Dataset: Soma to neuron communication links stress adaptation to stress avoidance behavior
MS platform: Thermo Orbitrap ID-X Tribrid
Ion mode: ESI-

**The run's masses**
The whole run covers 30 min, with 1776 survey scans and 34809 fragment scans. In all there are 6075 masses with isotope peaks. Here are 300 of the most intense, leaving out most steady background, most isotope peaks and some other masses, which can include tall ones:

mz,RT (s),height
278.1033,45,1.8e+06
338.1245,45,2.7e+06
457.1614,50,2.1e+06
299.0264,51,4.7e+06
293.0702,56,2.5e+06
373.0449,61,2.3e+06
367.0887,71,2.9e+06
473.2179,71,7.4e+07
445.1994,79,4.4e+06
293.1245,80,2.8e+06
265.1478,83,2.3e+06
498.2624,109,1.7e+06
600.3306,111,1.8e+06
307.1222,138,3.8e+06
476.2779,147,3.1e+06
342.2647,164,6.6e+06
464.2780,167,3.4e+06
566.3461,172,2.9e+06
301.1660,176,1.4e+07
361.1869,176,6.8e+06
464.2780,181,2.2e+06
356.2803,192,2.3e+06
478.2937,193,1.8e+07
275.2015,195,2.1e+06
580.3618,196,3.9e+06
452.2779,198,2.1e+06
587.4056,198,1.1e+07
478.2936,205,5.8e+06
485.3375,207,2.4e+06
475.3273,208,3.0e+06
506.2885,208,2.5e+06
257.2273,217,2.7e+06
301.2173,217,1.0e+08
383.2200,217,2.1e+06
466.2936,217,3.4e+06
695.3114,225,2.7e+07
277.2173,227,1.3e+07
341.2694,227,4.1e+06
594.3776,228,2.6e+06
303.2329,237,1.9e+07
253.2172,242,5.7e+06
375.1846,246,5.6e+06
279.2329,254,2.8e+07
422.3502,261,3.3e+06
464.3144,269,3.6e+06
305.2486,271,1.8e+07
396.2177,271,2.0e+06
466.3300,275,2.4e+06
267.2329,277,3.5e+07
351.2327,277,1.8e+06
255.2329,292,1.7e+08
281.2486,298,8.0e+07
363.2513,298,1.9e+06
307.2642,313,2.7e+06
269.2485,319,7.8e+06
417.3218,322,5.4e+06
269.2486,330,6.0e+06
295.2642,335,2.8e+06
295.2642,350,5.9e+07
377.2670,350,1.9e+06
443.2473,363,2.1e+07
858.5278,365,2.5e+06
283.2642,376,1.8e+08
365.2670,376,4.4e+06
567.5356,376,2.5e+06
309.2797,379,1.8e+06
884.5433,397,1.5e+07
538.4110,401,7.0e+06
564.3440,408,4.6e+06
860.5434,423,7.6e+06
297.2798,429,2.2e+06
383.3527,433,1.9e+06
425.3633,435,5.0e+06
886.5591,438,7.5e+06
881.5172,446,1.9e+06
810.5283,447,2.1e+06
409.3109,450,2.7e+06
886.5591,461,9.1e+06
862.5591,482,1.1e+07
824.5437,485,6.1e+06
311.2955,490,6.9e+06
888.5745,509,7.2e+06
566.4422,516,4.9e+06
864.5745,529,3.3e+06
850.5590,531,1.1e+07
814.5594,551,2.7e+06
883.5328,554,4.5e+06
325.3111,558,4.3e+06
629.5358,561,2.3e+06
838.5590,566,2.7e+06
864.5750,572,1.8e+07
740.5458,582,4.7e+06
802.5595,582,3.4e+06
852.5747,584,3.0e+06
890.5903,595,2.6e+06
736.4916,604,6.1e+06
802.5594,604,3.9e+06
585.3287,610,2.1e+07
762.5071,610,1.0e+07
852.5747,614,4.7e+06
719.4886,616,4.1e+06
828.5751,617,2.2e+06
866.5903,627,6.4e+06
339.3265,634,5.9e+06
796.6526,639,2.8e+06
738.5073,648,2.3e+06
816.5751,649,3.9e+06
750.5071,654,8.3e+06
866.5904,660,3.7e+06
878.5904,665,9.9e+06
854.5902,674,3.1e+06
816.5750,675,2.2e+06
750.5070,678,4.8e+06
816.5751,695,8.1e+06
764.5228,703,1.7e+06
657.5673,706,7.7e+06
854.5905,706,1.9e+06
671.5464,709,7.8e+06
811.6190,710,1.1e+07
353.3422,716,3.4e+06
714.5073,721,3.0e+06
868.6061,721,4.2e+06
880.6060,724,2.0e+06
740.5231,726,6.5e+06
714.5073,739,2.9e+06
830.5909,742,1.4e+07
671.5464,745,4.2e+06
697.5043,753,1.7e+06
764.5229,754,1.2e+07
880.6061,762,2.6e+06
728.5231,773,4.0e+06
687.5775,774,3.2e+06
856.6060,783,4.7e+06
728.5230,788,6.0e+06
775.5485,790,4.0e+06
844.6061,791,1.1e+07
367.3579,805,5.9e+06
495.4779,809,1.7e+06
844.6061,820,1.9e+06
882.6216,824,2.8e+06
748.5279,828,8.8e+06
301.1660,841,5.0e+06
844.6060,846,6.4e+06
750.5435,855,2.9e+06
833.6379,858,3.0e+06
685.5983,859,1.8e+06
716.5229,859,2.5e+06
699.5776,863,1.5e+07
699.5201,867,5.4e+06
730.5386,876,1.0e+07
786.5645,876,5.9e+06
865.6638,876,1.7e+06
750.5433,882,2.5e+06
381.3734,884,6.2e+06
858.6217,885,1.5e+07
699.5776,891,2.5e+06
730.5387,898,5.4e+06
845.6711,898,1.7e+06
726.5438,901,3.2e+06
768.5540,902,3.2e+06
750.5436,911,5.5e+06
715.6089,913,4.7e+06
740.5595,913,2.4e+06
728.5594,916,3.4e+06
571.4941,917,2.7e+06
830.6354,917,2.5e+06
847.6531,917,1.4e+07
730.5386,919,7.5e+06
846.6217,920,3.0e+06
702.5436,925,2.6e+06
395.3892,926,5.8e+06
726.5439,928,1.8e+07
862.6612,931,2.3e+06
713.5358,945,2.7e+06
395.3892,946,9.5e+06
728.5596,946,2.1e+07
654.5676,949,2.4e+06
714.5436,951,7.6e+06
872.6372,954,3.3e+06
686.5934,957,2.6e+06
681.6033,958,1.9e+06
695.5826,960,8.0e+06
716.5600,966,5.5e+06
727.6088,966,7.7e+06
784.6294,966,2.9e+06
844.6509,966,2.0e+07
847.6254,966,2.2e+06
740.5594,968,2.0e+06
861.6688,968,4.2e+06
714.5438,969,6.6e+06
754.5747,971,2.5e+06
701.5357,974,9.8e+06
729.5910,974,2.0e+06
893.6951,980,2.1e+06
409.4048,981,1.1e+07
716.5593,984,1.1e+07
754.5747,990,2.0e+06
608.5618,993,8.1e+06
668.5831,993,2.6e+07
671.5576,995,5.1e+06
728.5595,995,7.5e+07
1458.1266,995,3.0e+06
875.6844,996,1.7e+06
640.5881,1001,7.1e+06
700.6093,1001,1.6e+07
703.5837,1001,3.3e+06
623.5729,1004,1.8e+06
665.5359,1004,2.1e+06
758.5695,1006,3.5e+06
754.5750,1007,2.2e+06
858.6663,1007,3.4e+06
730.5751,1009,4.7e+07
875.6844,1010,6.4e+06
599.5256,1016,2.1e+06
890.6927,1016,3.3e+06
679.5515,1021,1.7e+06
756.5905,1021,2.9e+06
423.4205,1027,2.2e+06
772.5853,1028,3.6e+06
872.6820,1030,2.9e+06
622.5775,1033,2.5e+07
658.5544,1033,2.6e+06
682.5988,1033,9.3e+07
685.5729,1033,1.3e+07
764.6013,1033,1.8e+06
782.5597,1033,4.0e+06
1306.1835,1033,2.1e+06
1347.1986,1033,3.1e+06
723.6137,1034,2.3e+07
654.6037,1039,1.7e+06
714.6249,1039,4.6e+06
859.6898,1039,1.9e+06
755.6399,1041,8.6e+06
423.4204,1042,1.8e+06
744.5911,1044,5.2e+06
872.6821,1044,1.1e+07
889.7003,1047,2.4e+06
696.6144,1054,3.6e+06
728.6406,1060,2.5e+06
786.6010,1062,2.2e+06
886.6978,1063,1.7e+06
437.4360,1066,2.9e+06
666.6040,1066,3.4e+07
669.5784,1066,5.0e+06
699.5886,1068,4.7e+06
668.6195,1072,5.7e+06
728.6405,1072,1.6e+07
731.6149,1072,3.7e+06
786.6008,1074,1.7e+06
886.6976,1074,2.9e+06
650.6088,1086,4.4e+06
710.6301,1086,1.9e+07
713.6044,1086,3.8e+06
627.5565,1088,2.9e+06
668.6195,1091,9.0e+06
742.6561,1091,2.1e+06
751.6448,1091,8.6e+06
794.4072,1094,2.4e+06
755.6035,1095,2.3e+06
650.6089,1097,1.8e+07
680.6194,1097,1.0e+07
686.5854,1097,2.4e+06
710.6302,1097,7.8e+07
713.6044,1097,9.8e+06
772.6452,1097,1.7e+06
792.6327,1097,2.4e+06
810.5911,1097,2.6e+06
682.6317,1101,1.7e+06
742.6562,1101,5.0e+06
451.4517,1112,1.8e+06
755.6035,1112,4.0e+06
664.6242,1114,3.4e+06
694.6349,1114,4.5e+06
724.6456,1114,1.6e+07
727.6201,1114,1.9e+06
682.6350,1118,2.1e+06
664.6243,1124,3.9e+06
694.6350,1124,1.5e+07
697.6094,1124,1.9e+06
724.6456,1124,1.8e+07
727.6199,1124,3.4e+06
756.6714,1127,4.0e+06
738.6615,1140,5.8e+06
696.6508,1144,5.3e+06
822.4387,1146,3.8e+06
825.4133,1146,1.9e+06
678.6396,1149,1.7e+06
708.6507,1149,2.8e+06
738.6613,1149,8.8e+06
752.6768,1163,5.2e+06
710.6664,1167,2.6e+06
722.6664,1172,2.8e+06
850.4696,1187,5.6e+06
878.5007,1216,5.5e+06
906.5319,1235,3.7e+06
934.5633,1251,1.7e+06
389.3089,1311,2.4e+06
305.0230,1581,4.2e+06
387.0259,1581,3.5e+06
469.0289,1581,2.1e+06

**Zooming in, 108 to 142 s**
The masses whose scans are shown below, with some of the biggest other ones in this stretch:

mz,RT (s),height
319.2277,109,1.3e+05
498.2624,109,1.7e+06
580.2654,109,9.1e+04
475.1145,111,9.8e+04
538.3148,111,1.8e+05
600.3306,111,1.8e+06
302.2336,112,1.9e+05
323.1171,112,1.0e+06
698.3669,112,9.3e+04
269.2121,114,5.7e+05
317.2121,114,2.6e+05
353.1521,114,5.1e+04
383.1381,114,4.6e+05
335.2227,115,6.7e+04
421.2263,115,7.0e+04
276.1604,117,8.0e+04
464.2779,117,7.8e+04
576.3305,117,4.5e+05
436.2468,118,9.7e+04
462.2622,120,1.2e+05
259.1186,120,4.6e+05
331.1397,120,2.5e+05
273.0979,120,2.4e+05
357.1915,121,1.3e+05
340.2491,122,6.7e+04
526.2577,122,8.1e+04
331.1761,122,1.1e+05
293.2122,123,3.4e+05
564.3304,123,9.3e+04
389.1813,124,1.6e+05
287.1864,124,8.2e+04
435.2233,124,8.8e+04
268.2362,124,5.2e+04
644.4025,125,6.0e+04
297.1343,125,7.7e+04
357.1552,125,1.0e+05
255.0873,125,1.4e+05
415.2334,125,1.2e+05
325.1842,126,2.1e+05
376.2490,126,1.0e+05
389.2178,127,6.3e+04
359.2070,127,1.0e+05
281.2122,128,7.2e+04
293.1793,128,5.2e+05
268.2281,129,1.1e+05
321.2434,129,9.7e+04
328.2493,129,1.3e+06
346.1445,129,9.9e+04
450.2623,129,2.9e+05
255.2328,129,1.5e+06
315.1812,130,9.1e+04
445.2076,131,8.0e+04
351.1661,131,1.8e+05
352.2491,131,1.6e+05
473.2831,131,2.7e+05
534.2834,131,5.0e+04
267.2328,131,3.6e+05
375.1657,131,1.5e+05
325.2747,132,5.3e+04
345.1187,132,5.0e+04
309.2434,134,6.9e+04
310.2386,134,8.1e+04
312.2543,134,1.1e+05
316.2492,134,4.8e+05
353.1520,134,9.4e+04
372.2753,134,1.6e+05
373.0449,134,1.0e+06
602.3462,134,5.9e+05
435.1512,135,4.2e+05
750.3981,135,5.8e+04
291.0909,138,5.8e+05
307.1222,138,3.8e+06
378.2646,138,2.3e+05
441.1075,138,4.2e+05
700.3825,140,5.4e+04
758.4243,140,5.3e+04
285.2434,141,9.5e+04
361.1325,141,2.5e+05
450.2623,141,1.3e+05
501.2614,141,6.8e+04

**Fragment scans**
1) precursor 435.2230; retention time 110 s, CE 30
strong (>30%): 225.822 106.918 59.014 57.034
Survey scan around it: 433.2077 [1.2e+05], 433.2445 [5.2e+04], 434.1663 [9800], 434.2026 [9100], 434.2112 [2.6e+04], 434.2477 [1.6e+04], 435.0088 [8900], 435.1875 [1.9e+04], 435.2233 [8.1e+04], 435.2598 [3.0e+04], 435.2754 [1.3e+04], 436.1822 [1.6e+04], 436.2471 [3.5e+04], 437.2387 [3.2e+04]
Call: The ion is C20H35O10-. Another ion of the same compound would help confirm this.
Peak formulas, by exact mass:
- m/z 59.014 C2H3O2-
- m/z 57.034 C3H5O-

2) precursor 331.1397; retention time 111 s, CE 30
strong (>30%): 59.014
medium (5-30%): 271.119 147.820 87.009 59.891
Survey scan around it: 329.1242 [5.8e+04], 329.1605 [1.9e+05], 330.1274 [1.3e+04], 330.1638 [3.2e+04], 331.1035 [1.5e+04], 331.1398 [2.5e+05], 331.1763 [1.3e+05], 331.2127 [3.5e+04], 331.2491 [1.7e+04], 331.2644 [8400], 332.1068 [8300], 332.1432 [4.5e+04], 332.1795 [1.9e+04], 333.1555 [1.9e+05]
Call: The ion is C15H23O8-.
Peak formulas, by exact mass:
- m/z 271.119 C13H19O6- loss of C2H4O2
- m/z 87.009 C3H3O3-
- m/z 59.014 C2H3O2-

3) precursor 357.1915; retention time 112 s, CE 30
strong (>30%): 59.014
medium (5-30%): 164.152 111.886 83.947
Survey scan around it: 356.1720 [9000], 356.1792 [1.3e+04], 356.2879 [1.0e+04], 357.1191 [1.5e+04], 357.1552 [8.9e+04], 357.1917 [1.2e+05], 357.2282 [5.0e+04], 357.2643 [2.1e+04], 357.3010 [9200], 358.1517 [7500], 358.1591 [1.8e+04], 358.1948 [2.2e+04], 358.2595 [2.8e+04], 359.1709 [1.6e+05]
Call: The ion is C18H29O7-.
Peak formulas, by exact mass:
- m/z 59.014 C2H3O2-

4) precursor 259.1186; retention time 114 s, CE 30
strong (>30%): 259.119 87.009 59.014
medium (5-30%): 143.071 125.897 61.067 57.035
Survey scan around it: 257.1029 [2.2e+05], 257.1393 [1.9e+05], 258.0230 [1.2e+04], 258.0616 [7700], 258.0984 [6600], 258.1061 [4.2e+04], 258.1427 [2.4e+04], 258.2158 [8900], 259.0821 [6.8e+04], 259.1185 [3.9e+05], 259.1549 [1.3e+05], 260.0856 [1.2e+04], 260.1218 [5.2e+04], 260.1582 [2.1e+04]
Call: The ion is C12H19O6-.
Peak formulas, by exact mass:
- m/z 259.119 C12H19O6- (precursor)
- m/z 143.071 C7H11O3- loss of C5H8O3
- m/z 87.009 C3H3O3- loss of C9H16O3
- m/z 61.067 C3H9O- loss of C9H10O5
- m/z 59.014 C2H3O2-
- m/z 57.035 C3H5O-

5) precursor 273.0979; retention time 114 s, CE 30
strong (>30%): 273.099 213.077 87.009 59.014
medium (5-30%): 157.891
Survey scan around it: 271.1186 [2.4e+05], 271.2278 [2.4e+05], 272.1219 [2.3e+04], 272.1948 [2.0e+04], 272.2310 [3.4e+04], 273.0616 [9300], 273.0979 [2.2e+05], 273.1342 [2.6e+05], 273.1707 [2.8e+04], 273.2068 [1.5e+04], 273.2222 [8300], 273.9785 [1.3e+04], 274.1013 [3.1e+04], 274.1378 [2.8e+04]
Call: The ion is C12H17O7-.
Peak formulas, by exact mass:
- m/z 273.099 C12H17O7- (precursor)
- m/z 213.077 C10H13O5- loss of C2H4O2
- m/z 87.009 C3H3O3- loss of C9H14O4
- m/z 59.014 C2H3O2-

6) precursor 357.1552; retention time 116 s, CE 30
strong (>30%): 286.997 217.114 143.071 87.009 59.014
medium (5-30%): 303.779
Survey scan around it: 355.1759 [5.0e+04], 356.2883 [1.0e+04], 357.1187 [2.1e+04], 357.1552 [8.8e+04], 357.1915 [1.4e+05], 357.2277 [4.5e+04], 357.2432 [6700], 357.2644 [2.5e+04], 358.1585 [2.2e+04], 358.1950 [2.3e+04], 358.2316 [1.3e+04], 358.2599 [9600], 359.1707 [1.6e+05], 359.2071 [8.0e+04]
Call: The ion is C17H25O8-.
Peak formulas, by exact mass:
- m/z 143.071 C7H11O3-
- m/z 87.009 C3H3O3-
- m/z 59.014 C2H3O2-

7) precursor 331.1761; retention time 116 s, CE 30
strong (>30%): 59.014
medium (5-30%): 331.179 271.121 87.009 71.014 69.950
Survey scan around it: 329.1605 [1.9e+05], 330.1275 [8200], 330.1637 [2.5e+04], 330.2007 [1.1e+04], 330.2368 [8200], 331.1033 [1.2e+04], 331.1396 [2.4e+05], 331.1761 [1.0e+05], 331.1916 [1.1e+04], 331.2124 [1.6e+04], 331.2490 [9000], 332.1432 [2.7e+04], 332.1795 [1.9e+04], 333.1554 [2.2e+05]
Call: The ion is C16H27O7-.
Peak formulas, by exact mass:
- m/z 331.179 C16H27O7- (precursor)
- m/z 87.009 C3H3O3-
- m/z 71.014 C3H3O2-
- m/z 59.014 C2H3O2-

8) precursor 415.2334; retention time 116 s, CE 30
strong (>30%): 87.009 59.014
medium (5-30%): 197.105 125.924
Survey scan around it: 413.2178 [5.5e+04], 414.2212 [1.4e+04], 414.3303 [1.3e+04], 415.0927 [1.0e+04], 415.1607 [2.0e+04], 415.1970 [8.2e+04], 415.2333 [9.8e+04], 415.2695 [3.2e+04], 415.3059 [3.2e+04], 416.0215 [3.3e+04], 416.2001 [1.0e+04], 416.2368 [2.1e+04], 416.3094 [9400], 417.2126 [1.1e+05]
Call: The ion is C21H35O8-.
Peak formulas, by exact mass:
- m/z 87.009 C3H3O3-
- m/z 59.014 C2H3O2-

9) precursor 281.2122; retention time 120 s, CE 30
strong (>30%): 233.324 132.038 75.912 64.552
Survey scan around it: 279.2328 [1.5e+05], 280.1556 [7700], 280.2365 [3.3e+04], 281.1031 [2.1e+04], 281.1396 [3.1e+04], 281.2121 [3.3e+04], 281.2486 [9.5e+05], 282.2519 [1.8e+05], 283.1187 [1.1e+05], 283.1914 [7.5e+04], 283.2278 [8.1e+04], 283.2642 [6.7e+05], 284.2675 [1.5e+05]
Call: Tentative composition C17H29O3-. Another ion of the same compound would help confirm this. The spectrum may be mixed.

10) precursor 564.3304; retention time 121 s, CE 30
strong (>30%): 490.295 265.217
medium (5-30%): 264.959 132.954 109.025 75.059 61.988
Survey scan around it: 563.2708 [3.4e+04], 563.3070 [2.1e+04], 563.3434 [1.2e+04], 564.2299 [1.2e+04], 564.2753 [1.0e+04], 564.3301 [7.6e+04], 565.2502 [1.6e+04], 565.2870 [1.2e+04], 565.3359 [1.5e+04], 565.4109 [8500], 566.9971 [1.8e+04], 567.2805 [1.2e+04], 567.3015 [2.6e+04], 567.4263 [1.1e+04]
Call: The ion is C27H51NO9P-.
Peak formulas, by exact mass:
- m/z 490.295 C24H45NO7P- loss of C3H6O2
- m/z 265.217 C17H29O2-

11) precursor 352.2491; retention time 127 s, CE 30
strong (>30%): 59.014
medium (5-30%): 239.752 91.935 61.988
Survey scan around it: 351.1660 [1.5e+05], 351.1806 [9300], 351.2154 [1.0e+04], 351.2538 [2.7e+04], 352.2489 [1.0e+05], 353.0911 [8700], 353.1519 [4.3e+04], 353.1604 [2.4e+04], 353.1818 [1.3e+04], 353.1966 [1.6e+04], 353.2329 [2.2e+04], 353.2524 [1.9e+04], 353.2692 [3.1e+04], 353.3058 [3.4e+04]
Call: The ion is C20H34NO4-.
Peak formulas, by exact mass:
- m/z 59.014 C2H3O2-

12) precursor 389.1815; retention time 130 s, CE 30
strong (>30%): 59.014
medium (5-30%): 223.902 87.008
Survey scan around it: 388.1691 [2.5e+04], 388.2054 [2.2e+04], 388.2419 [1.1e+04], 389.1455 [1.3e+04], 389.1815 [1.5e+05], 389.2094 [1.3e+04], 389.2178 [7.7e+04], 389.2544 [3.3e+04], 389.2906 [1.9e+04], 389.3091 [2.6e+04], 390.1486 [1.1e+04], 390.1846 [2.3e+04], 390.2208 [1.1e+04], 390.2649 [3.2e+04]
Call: The ion is C18H29O9-.
Peak formulas, by exact mass:
- m/z 87.008 C3H3O3-
- m/z 59.014 C2H3O2-

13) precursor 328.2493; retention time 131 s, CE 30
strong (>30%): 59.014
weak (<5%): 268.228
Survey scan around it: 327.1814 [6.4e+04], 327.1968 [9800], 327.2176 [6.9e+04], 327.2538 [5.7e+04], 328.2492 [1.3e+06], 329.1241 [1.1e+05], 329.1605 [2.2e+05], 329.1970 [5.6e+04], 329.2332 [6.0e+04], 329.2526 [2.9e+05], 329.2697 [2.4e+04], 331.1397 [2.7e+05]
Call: The ion is C18H34NO4-.
Peak formulas, by exact mass:
- m/z 59.014 C2H3O2-

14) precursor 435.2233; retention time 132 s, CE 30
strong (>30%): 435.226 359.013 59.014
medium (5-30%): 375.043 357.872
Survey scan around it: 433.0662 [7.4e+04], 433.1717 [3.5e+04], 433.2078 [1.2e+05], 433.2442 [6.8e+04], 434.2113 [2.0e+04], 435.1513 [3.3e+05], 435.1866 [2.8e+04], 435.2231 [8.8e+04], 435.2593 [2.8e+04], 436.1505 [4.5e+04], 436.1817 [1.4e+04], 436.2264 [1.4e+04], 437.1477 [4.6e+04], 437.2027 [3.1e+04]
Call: Tentative composition C20H35O10-. Another ion of the same compound would help confirm this. The spectrum may be mixed.

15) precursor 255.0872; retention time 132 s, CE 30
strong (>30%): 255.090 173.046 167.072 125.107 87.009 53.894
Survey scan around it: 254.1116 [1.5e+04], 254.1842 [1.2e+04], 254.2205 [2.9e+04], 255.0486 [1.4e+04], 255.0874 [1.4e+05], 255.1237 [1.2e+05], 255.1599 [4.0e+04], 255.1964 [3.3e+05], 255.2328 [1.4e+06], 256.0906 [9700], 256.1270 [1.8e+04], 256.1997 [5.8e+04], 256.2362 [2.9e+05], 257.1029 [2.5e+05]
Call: Tentative composition C12H15O6-. The spectrum may be mixed.
Peak formulas, by exact mass:
- m/z 255.090 C12H15O6- (precursor)
- m/z 173.046 C7H9O5- loss of C5H6O
- m/z 167.072 C9H11O3- loss of C3H4O3
- m/z 87.009 C3H3O3- loss of C9H12O3

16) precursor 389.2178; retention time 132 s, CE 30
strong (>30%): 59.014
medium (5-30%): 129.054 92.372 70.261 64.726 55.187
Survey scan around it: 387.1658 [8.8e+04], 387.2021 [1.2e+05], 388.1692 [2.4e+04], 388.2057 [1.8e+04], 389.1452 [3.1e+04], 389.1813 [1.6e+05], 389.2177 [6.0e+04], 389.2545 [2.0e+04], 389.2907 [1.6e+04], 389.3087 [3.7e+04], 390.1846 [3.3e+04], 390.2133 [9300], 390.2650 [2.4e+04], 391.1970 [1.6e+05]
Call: Tentative composition C19H33O8-. The spectrum may be mixed.
Peak formulas, by exact mass:
- m/z 59.014 C2H3O2-

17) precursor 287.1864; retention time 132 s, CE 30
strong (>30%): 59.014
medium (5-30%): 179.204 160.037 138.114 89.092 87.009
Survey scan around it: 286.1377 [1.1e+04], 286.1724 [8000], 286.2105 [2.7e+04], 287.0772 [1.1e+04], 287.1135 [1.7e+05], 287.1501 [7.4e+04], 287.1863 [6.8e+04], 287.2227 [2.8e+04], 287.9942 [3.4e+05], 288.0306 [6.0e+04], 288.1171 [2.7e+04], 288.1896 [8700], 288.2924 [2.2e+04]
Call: Ion C15H27O5-, likely [M-H]- of C15H28O5; structure open. The spectrum may be mixed.
Peak formulas, by exact mass:
- m/z 87.009 C3H3O3-
- m/z 59.014 C2H3O2-

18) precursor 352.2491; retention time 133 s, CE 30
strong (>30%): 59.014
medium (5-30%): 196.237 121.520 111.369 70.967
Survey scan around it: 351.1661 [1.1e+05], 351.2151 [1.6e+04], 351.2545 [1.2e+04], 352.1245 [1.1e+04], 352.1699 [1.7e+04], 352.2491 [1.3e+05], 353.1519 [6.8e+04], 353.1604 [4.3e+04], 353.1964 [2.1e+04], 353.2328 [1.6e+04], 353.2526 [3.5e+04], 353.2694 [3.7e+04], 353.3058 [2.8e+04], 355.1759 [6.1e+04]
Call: The ion is C20H34NO4-.
Peak formulas, by exact mass:
- m/z 59.014 C2H3O2-

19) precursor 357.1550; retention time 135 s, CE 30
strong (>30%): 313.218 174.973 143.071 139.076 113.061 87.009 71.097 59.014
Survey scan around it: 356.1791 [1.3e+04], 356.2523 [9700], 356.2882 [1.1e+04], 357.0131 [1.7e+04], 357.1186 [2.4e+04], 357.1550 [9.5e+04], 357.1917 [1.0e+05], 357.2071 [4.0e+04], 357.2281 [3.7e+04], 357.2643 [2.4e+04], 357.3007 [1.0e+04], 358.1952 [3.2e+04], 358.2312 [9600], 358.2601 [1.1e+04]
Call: Tentative composition C17H25O8-. The spectrum may be mixed.
Peak formulas, by exact mass:
- m/z 143.071 C7H11O3-
- m/z 139.076 C8H11O2-
- m/z 113.061 C6H9O2-
- m/z 87.009 C3H3O3-
- m/z 59.014 C2H3O2-

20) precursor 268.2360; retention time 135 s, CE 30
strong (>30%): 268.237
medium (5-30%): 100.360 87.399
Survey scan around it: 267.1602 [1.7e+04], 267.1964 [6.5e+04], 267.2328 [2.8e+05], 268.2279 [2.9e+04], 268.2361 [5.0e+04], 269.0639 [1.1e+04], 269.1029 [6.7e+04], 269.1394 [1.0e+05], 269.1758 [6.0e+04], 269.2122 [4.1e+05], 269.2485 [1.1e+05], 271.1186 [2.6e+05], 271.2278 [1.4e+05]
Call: Tentative composition C17H31O2-. What was isolated is the M+1 isotope of that ion.

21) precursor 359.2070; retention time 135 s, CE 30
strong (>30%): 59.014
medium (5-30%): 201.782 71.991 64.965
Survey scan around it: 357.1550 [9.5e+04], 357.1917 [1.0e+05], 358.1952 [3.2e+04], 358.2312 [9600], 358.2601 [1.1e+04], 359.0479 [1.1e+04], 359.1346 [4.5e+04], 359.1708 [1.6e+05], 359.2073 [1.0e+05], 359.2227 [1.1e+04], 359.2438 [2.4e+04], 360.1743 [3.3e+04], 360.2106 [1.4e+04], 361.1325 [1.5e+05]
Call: Tentative composition C18H31O7-. The spectrum may be mixed.
Peak formulas, by exact mass:
- m/z 59.014 C2H3O2-

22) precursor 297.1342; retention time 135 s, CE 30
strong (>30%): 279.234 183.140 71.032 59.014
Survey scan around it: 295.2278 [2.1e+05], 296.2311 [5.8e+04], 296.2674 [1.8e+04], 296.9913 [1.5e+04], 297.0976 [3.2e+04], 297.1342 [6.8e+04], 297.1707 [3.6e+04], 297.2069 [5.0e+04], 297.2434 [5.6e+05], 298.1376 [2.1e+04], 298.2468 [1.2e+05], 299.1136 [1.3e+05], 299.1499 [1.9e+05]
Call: Tentative composition C15H21O6-. This scan alone may not settle the call. The spectrum may be mixed.
Peak formulas, by exact mass:
- m/z 183.140 C11H19O2- loss of C4H2O4
- m/z 59.014 C2H3O2-

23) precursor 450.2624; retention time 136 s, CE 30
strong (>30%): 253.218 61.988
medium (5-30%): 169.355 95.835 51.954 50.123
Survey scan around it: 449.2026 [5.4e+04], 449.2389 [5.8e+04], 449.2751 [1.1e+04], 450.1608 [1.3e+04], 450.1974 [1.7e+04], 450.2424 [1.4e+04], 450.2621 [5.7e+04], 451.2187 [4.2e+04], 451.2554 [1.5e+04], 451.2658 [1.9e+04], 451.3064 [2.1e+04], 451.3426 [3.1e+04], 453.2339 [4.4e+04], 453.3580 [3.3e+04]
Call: Tentative composition C21H41NO7P-.
Peak formulas, by exact mass:
- m/z 253.218 C16H29O2- loss of C5H12NO5P

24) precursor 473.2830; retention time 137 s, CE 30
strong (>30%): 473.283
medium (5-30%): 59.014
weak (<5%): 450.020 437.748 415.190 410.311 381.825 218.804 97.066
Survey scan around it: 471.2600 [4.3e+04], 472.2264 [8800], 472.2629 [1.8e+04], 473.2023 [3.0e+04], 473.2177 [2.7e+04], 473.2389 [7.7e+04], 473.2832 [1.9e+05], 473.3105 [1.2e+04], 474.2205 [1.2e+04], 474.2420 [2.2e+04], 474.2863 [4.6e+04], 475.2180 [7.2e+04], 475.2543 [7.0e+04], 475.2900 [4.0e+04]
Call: Not annotated.

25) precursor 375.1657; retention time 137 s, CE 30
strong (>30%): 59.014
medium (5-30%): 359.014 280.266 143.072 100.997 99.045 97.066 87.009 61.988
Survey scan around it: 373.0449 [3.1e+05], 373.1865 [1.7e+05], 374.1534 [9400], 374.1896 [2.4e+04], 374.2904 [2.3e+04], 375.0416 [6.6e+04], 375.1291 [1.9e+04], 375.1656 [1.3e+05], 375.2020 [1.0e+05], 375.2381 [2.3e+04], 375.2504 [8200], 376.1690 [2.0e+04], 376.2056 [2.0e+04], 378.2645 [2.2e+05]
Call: Tentative composition C17H27O9-. The spectrum may be mixed.
Peak formulas, by exact mass:
- m/z 143.072 C7H11O3-
- m/z 99.045 C5H7O2-
- m/z 97.066 C6H9O-
- m/z 87.009 C3H3O3-
- m/z 59.014 C2H3O2-

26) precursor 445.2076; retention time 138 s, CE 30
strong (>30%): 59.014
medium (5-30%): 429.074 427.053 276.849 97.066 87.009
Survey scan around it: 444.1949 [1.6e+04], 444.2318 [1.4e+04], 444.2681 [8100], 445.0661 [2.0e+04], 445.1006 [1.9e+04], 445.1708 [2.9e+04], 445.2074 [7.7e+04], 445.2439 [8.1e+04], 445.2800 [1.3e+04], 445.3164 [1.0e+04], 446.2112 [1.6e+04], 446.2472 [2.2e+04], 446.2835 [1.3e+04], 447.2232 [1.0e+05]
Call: Tentative composition C21H33O10-. This scan alone may not settle the call. The spectrum may be mixed.
Peak formulas, by exact mass:
- m/z 97.066 C6H9O-
- m/z 87.009 C3H3O3-
- m/z 59.014 C2H3O2-

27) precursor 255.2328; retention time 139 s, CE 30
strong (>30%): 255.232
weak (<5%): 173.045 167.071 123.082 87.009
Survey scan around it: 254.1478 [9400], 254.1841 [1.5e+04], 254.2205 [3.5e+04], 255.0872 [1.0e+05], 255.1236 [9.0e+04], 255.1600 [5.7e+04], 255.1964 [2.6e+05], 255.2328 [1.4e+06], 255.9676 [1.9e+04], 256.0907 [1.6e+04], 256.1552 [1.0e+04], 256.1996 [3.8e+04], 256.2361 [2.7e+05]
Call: The ion is C16H31O2-. This scan alone may not settle the call.

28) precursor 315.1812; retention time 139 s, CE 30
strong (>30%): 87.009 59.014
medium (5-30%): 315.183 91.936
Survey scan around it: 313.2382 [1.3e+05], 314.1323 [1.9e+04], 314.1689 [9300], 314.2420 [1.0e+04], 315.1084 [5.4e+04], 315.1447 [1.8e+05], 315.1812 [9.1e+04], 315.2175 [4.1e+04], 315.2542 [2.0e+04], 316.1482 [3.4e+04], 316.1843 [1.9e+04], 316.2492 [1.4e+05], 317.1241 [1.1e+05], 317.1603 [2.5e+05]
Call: Tentative composition C16H27O6-. The spectrum may be mixed.
Peak formulas, by exact mass:
- m/z 315.183 C16H27O6- (precursor)
- m/z 87.009 C3H3O3-
- m/z 59.014 C2H3O2-

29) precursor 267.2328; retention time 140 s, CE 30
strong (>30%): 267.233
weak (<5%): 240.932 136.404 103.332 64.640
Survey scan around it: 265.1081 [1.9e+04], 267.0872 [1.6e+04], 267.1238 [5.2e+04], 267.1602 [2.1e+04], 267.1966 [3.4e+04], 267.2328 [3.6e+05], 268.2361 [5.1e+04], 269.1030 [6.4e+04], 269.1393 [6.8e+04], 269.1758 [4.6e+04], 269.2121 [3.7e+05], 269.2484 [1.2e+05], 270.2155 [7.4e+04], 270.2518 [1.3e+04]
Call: The ion is C17H31O2-. This scan alone may not settle the call.

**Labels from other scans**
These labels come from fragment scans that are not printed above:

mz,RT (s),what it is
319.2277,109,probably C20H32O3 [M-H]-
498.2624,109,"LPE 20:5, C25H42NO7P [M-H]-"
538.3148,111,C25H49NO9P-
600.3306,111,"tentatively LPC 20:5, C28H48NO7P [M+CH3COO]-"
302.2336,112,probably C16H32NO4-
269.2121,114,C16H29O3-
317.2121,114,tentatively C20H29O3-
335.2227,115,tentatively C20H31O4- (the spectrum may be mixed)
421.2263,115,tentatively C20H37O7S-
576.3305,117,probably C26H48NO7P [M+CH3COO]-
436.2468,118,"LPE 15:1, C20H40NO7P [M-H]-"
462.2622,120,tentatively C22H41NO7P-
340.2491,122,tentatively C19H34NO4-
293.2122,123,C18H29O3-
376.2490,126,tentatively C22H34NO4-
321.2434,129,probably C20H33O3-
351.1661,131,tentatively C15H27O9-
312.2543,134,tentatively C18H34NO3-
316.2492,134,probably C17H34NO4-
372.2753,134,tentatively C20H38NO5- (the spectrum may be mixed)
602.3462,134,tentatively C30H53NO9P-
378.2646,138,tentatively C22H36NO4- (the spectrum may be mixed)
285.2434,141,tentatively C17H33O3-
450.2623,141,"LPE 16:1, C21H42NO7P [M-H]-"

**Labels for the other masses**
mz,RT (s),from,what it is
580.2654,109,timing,probably [M-H+CH3COONa]- of the molecule that gives 498.2624 (LPE 20:5)
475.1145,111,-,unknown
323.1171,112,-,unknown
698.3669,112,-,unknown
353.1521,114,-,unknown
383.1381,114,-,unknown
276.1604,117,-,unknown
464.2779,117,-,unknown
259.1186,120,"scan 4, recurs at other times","C12H19O6- (perhaps background, or a peak's tail)"
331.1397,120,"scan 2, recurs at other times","C15H23O8- (perhaps background, or a peak's tail)"
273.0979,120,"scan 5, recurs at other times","C12H17O7- (perhaps background, or a peak's tail)"
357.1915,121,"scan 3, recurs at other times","C18H29O7- (perhaps background, or a peak's tail)"
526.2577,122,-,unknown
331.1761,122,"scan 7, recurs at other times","C16H27O7- (perhaps background, or a peak's tail)"
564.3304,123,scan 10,C27H51NO9P-
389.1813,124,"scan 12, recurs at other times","C18H29O9- (perhaps background, or a peak's tail)"
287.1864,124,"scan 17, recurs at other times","probably C15H28O5 [M-H]- (the spectrum may be mixed) (perhaps background, or a peak's tail)"
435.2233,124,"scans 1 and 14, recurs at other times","probably C20H35O10- (perhaps background, or a peak's tail)"
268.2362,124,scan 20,perhaps an isotope peak of C17H31O2-
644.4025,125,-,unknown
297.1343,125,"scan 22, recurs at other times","tentatively C15H21O6- (the spectrum may be mixed) (perhaps background, or a peak's tail)"
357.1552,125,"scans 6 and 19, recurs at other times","C17H25O8- (perhaps background, or a peak's tail)"
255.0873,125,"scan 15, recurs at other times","tentatively C12H15O6- (the spectrum may be mixed) (perhaps background, or a peak's tail)"
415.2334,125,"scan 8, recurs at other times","C21H35O8- (perhaps background, or a peak's tail)"
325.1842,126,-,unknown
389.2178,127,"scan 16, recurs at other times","tentatively C19H33O8- (the spectrum may be mixed) (perhaps background, or a peak's tail)"
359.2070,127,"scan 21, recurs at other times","tentatively C18H31O7- (the spectrum may be mixed) (perhaps background, or a peak's tail)"
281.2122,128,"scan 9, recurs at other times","tentatively C17H29O3- (the spectrum may be mixed) (perhaps background, or a peak's tail)"
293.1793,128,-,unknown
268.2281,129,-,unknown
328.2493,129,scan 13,C18H34NO4-
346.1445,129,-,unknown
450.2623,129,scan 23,tentatively C21H41NO7P-
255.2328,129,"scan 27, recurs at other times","probably C16H31O2- (perhaps background, or a peak's tail)"
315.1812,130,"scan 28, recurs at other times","tentatively C16H27O6- (the spectrum may be mixed) (perhaps background, or a peak's tail)"
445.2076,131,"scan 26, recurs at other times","tentatively C21H33O10- (the spectrum may be mixed) (perhaps background, or a peak's tail)"
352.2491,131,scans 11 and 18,C20H34NO4-
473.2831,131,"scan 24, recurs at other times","unknown (perhaps background, or a peak's tail)"
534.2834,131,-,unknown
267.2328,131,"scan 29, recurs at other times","probably C17H31O2- (perhaps background, or a peak's tail)"
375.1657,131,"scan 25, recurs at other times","tentatively C17H27O9- (the spectrum may be mixed) (perhaps background, or a peak's tail)"
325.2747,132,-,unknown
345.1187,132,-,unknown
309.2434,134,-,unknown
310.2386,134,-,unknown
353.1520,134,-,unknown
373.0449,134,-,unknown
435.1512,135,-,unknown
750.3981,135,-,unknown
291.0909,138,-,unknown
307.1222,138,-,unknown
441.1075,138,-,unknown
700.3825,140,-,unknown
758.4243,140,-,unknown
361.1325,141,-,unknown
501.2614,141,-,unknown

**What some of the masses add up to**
- At 109 s, 2 masses probably come from one molecule, LPE 20:5 (C25H42NO7P): 498.2624 [M-H]- and 580.2654 [M-H+CH3COONa]-.